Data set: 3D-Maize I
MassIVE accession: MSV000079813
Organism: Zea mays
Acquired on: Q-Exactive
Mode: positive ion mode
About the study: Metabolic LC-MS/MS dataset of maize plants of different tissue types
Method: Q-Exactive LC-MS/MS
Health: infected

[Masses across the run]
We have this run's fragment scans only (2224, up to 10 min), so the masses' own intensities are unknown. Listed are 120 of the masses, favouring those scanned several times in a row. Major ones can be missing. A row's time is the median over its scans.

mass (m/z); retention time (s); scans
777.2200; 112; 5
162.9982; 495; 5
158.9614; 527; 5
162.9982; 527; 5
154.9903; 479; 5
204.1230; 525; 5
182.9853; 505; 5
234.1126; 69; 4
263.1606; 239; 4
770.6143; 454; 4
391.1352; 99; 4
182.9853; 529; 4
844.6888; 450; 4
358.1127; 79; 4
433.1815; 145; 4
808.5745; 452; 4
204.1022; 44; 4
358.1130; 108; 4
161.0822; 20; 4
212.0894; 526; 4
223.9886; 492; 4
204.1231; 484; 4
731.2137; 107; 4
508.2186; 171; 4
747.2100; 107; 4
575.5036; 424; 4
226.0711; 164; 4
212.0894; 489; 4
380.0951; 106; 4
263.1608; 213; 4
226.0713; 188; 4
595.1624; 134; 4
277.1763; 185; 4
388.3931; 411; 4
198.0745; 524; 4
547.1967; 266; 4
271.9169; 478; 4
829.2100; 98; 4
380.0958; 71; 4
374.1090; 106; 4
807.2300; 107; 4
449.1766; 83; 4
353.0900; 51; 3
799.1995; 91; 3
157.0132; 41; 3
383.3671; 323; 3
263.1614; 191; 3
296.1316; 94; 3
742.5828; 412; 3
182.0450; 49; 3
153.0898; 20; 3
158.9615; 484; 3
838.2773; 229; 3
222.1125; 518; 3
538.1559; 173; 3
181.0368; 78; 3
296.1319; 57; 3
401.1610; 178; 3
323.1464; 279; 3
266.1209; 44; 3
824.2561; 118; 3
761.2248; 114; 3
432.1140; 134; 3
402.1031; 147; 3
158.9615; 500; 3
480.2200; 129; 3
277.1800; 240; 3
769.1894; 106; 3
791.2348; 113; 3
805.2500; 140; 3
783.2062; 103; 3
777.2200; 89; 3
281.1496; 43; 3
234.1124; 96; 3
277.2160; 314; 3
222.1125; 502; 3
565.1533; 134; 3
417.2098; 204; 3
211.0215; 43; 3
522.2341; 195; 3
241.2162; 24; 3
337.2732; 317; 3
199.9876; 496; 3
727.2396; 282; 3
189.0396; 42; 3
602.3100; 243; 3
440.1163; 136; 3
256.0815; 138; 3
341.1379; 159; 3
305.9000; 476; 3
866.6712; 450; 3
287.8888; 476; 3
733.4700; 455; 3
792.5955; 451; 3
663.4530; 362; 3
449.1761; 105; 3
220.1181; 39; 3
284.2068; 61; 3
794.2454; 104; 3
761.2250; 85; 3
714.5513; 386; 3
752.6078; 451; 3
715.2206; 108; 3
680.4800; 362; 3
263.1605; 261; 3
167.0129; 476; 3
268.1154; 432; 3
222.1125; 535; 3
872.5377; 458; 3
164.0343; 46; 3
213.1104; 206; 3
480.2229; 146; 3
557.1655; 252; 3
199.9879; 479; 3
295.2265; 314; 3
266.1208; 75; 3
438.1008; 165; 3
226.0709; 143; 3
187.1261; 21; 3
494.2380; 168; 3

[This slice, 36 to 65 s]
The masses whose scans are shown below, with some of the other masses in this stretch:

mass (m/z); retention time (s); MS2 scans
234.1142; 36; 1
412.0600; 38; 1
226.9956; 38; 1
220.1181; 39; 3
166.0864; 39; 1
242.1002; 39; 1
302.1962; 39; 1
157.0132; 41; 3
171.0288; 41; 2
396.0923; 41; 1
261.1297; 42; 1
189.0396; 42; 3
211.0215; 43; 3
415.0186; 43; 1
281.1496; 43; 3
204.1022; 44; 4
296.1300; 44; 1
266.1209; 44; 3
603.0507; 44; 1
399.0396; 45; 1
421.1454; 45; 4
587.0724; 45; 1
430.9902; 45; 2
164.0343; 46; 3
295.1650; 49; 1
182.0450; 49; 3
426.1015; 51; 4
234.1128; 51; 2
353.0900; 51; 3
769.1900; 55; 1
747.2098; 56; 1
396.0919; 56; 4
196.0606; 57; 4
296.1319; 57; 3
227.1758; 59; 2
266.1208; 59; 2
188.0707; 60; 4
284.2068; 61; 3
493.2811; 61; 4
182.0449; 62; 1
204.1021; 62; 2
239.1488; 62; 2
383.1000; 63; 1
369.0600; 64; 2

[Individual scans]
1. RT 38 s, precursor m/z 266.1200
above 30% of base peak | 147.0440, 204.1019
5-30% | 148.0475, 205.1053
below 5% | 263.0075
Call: C14H20NO2S+; most likely C14H20NO2S as [M]+. No structure assigned.
Candidates for C14H20NO2S [M]+, with the chance of each: C[S+](C)CCCNC(=O)C=Cc1ccc(O)cc1 (in silico), p=24%; something else, p=76%
Peak assignments: 147.0440 = C9H7O2+; 204.1019 = C12H14NO2+ (loss of C2H6S)

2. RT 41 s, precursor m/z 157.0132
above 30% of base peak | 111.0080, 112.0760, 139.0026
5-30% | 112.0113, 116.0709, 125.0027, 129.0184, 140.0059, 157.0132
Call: Ion formula C6H5O5+; adduct and structure open. This scan alone may not settle the call.
Peak assignments: 111.0080 = C5H3O3+ (loss of CH2O2); 129.0184 = C5H5O4+ (loss of CO); 157.0132 = C6H5O5+ (precursor)

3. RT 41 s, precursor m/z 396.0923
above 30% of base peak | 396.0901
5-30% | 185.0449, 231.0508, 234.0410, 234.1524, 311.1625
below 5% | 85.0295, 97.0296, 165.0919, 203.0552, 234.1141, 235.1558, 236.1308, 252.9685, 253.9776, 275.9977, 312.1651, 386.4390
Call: C15H19NNaO10+; most likely C15H19NO10 as [M+Na]+. No structure assigned.
Candidates for C15H19NO10 [M+Na]+, with the chance of each: DIMBOA + O-Hex, COc1ccc2c(c1)OC(OC1OC(CO)C(O)C(O)C1O)C(=O)N2O, p=32%; COC(=O)CC(C=CC(=O)O)=C(C#N)OC1OC(CO)C(O)C(O)C1O, p=7%; something else, p=61%
Peak assignments: 85.0295 = C4H5O2+; 97.0296 = C5H5O2+; 165.0919 = C10H13O2+; 185.0449 = C8H9O5+; 203.0552 = C8H11O6+; 231.0508 = C9H11O7+; 234.0410 = C11H8NO5+; 234.1141 = C13H16NO3+; 275.9977 = C6H7NNaO10+; 396.0901 = C15H19NNaO10+ (precursor)

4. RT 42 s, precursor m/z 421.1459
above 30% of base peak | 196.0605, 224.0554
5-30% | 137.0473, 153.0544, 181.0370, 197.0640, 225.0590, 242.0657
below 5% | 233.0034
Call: Likely COc1ccc2c(c1OC)OC(OC1OC(CO)C(O)C(O)C1O)C(=O)N2O or a close isomer (C16H21NO11, [M+NH4]+). Class: Organooxygen compounds.
Peak assignments: 153.0544 = C8H9O3+; 181.0370 = C8H7NO4+•; 196.0605 = C9H10NO4+; 224.0554 = C10H10NO5+; 242.0657 = C10H12NO6+

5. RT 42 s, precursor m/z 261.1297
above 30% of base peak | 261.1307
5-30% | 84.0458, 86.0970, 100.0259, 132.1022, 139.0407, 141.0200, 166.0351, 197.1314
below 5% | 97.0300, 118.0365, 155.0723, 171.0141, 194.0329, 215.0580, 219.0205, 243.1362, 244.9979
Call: No formula scored well. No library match.

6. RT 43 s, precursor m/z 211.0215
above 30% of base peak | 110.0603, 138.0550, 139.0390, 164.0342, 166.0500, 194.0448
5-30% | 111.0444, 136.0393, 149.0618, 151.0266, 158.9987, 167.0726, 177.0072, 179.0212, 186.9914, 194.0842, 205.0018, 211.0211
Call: Ion formula C7H8NaO6+; adduct and structure open. Another ion of the same compound would help confirm this. Some main peaks are unassigned, so the spectrum may be mixed.

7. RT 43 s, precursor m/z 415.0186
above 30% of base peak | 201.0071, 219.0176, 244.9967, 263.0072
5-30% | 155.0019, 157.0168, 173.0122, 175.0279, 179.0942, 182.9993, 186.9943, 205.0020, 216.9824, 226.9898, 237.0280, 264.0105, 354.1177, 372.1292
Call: Reads as metal adduct ion.

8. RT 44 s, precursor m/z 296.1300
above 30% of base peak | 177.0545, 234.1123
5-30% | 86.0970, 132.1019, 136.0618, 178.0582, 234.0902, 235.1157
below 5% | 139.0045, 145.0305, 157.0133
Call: C15H22NO3S+; most likely C15H22NO3S as [M]+. No structure assigned.
Candidates for C15H22NO3S [M]+, with the chance of each: COc1cc(C=CC(=O)NCCC[S+](C)C)ccc1O (in silico), p=23%; something else, p=77%
Peak assignments: 86.0970 = C5H12N+; 132.1019 = C6H14NO2+; 177.0545 = C10H9O3+; 234.1123 = C13H16NO3+ (loss of C2H6S)

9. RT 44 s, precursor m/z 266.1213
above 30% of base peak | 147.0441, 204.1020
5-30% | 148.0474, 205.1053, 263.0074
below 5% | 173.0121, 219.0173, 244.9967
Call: C14H20NO2S+; most likely C14H20NO2S as [M]+. No structure assigned.
Candidates for C14H20NO2S [M]+, with the chance of each: C[S+](C)CCCNC(=O)C=Cc1ccc(O)cc1 (in silico), p=24%; something else, p=76%
Peak assignments: 147.0441 = C9H7O2+; 204.1020 = C12H14NO2+ (loss of C2H6S)

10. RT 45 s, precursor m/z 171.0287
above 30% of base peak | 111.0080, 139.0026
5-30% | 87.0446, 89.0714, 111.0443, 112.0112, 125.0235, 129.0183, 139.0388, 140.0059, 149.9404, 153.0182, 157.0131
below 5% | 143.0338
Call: Ion formula C7H7O5+; adduct and structure open.
Peak assignments: 87.0446 = C4H7O2+ (loss of C3O3); 111.0080 = C5H3O3+ (loss of C2H4O2); 125.0235 = C6H5O3+ (loss of CH2O2); 129.0183 = C5H5O4+ (loss of C2H2O); 143.0338 = C6H7O4+ (loss of CO); 153.0182 = C7H5O4+ (loss of H2O); 157.0131 = C6H5O5+ (loss of CH2)

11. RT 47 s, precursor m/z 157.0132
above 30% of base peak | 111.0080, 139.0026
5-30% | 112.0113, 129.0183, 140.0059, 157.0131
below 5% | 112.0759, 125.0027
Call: Tentatively Aconitic acid, O=C(O)C=C(CC(=O)O)C(=O)O or a related isomer (C6H6O6, [M+H-H2O]+).
Peak assignments: 111.0080 = C5H3O3+ (loss of CH2O2); 129.0183 = C5H5O4+ (loss of CO); 157.0131 = C6H5O5+ (precursor)

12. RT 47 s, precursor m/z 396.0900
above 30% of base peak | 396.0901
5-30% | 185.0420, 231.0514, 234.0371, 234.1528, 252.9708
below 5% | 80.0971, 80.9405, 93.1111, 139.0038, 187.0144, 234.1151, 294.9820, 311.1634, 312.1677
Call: C15H19NNaO10+; most likely C15H19NO10 as [M+Na]+. No structure assigned.
Candidates for C15H19NO10 [M+Na]+, with the chance of each: DIMBOA + O-Hex, COc1ccc2c(c1)OC(OC1OC(CO)C(O)C(O)C1O)C(=O)N2O, p=33%; COC(=O)CC(C=CC(=O)O)=C(C#N)OC1OC(CO)C(O)C(O)C1O, p=7%; something else, p=60%
Peak assignments: 185.0420 = C6H10NaO5+; 231.0514 = C9H11O7+; 234.0371 = C9H9NNaO5+; 396.0901 = C15H19NNaO10+ (precursor)

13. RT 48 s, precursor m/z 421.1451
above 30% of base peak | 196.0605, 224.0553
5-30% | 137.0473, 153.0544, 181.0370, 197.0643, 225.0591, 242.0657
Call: Likely COc1ccc2c(c1OC)OC(OC1OC(CO)C(O)C(O)C1O)C(=O)N2O or a close isomer (C16H21NO11, [M+NH4]+). Class: Organooxygen compounds.
Peak assignments: 153.0544 = C8H9O3+; 181.0370 = C8H7NO4+•; 196.0605 = C9H10NO4+; 224.0553 = C10H10NO5+; 242.0657 = C10H12NO6+

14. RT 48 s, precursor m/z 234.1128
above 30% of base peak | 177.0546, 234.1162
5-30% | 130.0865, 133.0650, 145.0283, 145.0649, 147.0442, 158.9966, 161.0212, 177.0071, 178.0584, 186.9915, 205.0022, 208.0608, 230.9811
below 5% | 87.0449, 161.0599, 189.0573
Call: Tentative formulas, best first: C13H16NO3+, score 0.80. Top candidate: [M+H]+ of C13H15NO3. If C13H16NO3+: assigned product ions: 177.0546 C10H9O3+, 161.0599 C10H9O2+, 147.0442 C9H7O2+, 145.0649 C10H9O+, 145.0283 C9H5O2+, 133.0650 C9H9O+, 130.0865 C6H12NO2+, 87.0449 C4H7O2+. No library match.

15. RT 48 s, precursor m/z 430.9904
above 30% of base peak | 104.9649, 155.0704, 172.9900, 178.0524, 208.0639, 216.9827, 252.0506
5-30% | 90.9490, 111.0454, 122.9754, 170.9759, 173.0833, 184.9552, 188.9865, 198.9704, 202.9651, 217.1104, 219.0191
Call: Tentative formulas, best first: C15H16BrN2O6S+, score 0.30. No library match.

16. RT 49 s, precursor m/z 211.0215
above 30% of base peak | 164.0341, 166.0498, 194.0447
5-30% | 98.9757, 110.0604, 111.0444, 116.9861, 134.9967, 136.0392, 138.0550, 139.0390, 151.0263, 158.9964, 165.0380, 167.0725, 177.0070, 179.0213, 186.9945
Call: Ion formula C7H8NaO6+; adduct and structure open. Another ion of the same compound would help confirm this. Some main peaks are unassigned, so the spectrum may be mixed.

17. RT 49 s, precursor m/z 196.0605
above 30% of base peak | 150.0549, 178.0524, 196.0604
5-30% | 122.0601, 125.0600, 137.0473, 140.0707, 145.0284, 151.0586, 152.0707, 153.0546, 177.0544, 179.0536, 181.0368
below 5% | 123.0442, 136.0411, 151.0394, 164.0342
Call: C9H10NO4+; most likely C9H9NO4 as [M+H]+. No structure assigned.
Peak assignments: 122.0601 = C7H8NO+ (loss of C2H2O3); 123.0442 = C7H7O2+ (loss of C2H3NO2); 125.0600 = C7H9O2+ (loss of C2HNO2); 137.0473 = C7H7NO2+•; 140.0707 = C7H10NO2+ (loss of C2O2); 150.0549 = C8H8NO2+ (loss of CH2O2); 151.0394 = C8H7O3+ (loss of CH3NO); 152.0707 = C8H10NO2+ (loss of CO2); 153.0546 = C8H9O3+ (loss of HNCO); 164.0342 = C8H6NO3+ (loss of CH4O); 181.0368 = C8H7NO4+•; 196.0604 = C9H10NO4+ (precursor)

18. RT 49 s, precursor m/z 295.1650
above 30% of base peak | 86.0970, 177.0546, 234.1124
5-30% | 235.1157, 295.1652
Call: Tentative composition C15H23N2O4+.
Peak assignments: 86.0970 = C5H12N+; 177.0546 = C10H9O3+; 234.1124 = C13H16NO3+ (loss of C2H7NO); 295.1652 = C15H23N2O4+ (precursor)

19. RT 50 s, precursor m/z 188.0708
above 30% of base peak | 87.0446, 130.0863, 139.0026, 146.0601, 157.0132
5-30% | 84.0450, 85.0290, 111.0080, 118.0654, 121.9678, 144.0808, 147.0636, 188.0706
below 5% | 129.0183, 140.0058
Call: Tentative composition C11H10NO2+. May be an in-source fragment. Some main peaks are unassigned, so the spectrum may be mixed.

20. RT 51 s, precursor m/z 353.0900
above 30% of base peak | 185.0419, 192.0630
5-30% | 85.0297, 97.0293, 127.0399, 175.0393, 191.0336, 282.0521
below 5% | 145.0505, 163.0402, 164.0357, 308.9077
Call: By mass alone: 127.0399 C6H7O3+, 97.0293 C5H5O2+. No formula scored well. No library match.

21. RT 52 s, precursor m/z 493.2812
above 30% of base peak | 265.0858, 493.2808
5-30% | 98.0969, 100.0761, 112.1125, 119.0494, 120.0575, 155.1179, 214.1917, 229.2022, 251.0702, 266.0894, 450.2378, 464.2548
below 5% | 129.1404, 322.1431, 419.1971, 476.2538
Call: Tentatively O=C1C2c3cc(ccc3OC2c2ccc(O)cc2)C2CC(O)=NCCCN1CCCCNCCCN2 or a related isomer (C28H36N4O4, [M+H]+). Class: 2-arylbenzofuran flavonoids.
Candidates for C28H36N4O4 [M+H]+, with the chance of each: O=C1C2c3cc(ccc3OC2c2ccc(O)cc2)C2CC(O)=NCCCN1CCCCNCCCN2, p=35%; O=C1CC2NCCCNCCCCN(CCCN1)C(=O)C=Cc1ccc(O)c(c1)Oc1ccc2cc1, p=12%; O=C1CC2NCCCNCCCCN(CCCN1)C(=O)C1c3c(cccc32)OC1c1ccc(O)cc1, p=11%; O=C1CC2NCCCCNCCCN(CCCN1)C(=O)C1c3cc2ccc3OC1c1ccc(O)cc1, p=6%; something else, p=36%
Peak assignments: 98.0969 = C6H12N+; 100.0761 = C5H10NO+; 112.1125 = C7H14N+; 119.0494 = C8H7O+; 120.0575 = C8H8O+•; 155.1179 = C8H15N2O+; 214.1917 = C11H24N3O+; 229.2022 = C11H25N4O+; 251.0702 = C16H11O3+; 265.0858 = C17H13O3+; 419.1971 = C25H27N2O4+ (loss of C3H10N2); 450.2378 = C26H32N3O4+ (loss of C2H5N); 464.2548 = C27H34N3O4+ (loss of CH3N); 476.2538 = C28H34N3O4+ (loss of NH3); 493.2808 = C28H37N4O4+ (precursor)

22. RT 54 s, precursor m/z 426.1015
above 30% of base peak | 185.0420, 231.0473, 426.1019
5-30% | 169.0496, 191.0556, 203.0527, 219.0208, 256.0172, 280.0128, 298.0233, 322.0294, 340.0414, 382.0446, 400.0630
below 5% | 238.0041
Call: C16H21NNaO11+; most likely C16H21NO11 as [M+Na]+. No structure assigned. Class: Organooxygen compounds. This scan alone may not settle the call.
Candidates for C16H21NO11 [M+Na]+, with the chance of each: COc1ccc2c(c1OC)OC(OC1OC(CO)C(O)C(O)C1O)C(=O)N2O, p=38%; COc1ccc2c(c1)OC(O)(C1(O)C(O)OC(CO)C(O)C1O)C(=O)N2OC, p=4%; COc1cc2c(cc1OC)N(O)C(=O)C(OC1OC(CO)C(O)C(O)C1O)O2 (in silico), p=3%; COc1c(CO)ccc2c1OC(OC1OC(CO)C(O)C(O)C1O)C(=O)N2O, p=3%; something else, p=52%
Peak assignments: 169.0496 = C8H9O4+; 185.0420 = C6H10NaO5+; 191.0556 = C7H11O6+; 203.0527 = C6H12NaO6+; 231.0473 = C7H12NaO7+; 322.0294 = C12H11NaO9+•; 426.1019 = C16H21NNaO11+ (precursor)

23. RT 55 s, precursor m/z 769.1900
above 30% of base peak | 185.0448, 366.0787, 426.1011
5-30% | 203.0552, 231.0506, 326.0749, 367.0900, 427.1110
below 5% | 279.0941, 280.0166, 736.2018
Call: Likely DIMBOA + O-Hex, COc1ccc2c(c1)OC(OC1OC(CO)C(O)C(O)C1O)C(=O)N2O or a close isomer (C15H19NO10, [2M+Na]+). Another ion of the same compound would help confirm this.
Peak assignments: 185.0448 = C8H9O5+; 203.0552 = C8H11O6+; 231.0506 = C9H11O7+; 366.0787 = C23H12NO4+; 367.0900 = C17H16N2NaO6+; 426.1011 = C16H21NNaO11+

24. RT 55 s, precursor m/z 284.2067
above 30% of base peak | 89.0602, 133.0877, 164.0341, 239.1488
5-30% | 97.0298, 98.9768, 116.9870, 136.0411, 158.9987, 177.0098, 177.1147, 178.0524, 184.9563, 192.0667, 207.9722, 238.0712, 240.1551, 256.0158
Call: Ion formula C12H30NO6+; adduct and structure open. This scan alone may not settle the call.

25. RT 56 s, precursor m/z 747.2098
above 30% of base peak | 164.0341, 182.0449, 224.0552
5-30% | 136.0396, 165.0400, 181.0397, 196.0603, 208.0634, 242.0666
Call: Appears at about the same time as scan 23, and together they fit one molecule, C15H19NO10, as [2M+Na]+ there and [2M+H]+ here. Tentatively DIMBOA + O-Hex, COc1ccc2c(c1)OC(OC1OC(CO)C(O)C(O)C1O)C(=O)N2O or a related isomer (C15H19NO10, [2M+H]+). Another ion of the same compound would help confirm this.
Peak assignments: 136.0396 = C7H6NO2+; 164.0341 = C8H6NO3+; 182.0449 = C8H8NO4+; 196.0603 = C9H10NO4+; 224.0552 = C10H10NO5+; 242.0666 = C10H12NO6+

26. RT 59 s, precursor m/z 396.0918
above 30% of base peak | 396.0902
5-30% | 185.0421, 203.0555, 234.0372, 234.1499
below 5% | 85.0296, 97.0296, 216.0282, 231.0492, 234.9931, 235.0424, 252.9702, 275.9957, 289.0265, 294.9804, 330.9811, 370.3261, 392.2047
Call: Likely DIMBOA + O-Hex, COc1ccc2c(c1)OC(OC1OC(CO)C(O)C(O)C1O)C(=O)N2O or a close isomer (C15H19NO10, [M+Na]+).
Peak assignments: 97.0296 = C5H5O2+; 185.0421 = C6H10NaO5+; 203.0555 = C8H11O6+; 216.0282 = C9H7NNaO4+; 231.0492 = C7H12NaO7+; 234.0372 = C9H9NNaO5+; 275.9957 = C6H7NNaO10+; 396.0902 = C15H19NNaO10+ (precursor)

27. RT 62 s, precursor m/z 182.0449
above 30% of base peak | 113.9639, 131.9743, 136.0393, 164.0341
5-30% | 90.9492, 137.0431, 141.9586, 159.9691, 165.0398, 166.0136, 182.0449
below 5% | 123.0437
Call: [M+H]+ of C8H7NO4, probably DIBOA, O=C1C(O)Oc2ccccc2N1O.
Candidates for C8H7NO4 [M+H]+, with the chance of each: DIBOA, O=C1C(O)Oc2ccccc2N1O, p=74%; O=C1Nc2ccc(O)cc2OC1O, p=4%; something else, p=22%
Peak assignments: 123.0437 = C7H7O2+ (loss of CHNO2); 136.0393 = C7H6NO2+ (loss of CH2O2); 164.0341 = C8H6NO3+ (loss of H2O); 166.0136 = C7H4NO4+ (loss of CH4); 182.0449 = C8H8NO4+ (precursor)

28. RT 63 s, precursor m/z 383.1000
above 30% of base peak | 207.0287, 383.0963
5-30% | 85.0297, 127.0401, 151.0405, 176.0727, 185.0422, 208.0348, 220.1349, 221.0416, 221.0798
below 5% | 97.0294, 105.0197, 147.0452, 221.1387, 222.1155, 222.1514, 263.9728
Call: By mass alone: 127.0401 C6H7O3+, 97.0294 C5H5O2+. No formula scored well. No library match.

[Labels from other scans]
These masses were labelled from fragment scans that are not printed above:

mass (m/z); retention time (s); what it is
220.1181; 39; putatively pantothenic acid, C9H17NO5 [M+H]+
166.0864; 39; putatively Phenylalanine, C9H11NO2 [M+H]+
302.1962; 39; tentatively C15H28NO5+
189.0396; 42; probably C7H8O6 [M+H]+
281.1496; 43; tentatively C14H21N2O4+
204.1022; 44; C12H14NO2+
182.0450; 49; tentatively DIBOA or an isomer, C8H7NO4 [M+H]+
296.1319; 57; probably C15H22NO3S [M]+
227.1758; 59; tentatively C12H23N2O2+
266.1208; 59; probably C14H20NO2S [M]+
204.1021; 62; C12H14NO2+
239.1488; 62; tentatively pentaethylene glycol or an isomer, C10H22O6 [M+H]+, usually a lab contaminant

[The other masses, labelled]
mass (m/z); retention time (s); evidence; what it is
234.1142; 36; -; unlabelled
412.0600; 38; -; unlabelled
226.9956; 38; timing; probably [M+K]+ of the molecule that gives 189.0396 (C7H8O6)
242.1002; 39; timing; probably [M+Na]+ of the molecule that gives 220.1181 (putatively pantothenic acid)
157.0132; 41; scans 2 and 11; tentatively Aconitic acid or an isomer, C6H6O6 [M+H-H2O]+
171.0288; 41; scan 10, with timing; probably [M+H-H2O]+ of the molecule that gives 189.0396 (C7H8O6)
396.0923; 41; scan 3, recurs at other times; probably C15H19NO10 [M+Na]+ (perhaps background, or a peak's tail)
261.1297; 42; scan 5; unlabelled
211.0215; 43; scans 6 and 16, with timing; probably [M+Na]+ of the molecule that gives 189.0396 (C7H8O6)
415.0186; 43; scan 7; probably a metal adduct ion
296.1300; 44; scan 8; probably C15H22NO3S [M]+
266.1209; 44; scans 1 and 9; probably C14H20NO2S [M]+
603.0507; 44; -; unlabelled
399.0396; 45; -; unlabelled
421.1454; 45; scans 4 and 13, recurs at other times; likely COc1ccc2c(c1OC)OC(OC1OC(CO)C(O)C(O)C1O)C(=O)N2O or an isomer, C16H21NO11 [M+NH4]+ (perhaps background, or a peak's tail)
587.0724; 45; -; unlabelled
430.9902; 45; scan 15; unlabelled
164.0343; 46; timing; probably [M+H-H2O]+ of the molecule that gives 182.0450 (tentatively DIBOA or an isomer)
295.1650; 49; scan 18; tentatively C15H23N2O4+
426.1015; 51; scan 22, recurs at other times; probably C16H21NO11 [M+Na]+ (perhaps background, or a peak's tail)
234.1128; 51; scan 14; unlabelled
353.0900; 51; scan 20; unlabelled
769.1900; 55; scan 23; likely DIMBOA + O-Hex or an isomer, C15H19NO10 [2M+Na]+
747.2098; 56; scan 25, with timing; probably [2M+H]+ of the molecule that gives 769.1900 (likely DIMBOA + O-Hex or an isomer)
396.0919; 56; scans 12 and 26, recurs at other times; likely DIMBOA + O-Hex or an isomer, C15H19NO10 [M+Na]+ (perhaps background, or a peak's tail)
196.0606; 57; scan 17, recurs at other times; probably C9H9NO4 [M+H]+ (perhaps background, or a peak's tail)
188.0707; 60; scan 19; tentatively C11H10NO2+ (the spectrum may be mixed)
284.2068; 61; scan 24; probably C12H30NO6+
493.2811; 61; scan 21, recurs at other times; tentatively O=C1C2c3cc(ccc3OC2c2ccc(O)cc2)C2CC(O)=NCCCN1CCCCNCCCN2 or an isomer, C28H36N4O4 [M+H]+ (perhaps background, or a peak's tail)
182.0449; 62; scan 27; likely DIBOA, C8H7NO4 [M+H]+
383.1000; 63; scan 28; unlabelled
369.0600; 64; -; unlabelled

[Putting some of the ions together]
- At 39 s, 2 masses probably come from one molecule, putatively pantothenic acid (C9H17NO5): 220.1181 [M+H]+ and 242.1002 [M+Na]+.
- At 42 s, 4 masses probably come from one molecule, C7H8O6: 189.0396 [M+H]+, 211.0215 [M+Na]+, 226.9956 [M+K]+ and 171.0288 [M+H-H2O]+.
- At 49 s, 2 masses probably come from one molecule, tentatively DIBOA or an isomer (C8H7NO4): 182.0450 [M+H]+ and 164.0343 [M+H-H2O]+.
- At 55 s, 2 masses probably come from one molecule, likely DIMBOA + O-Hex or an isomer (C15H19NO10): 769.1900 [2M+Na]+ and 747.2098 [2M+H]+.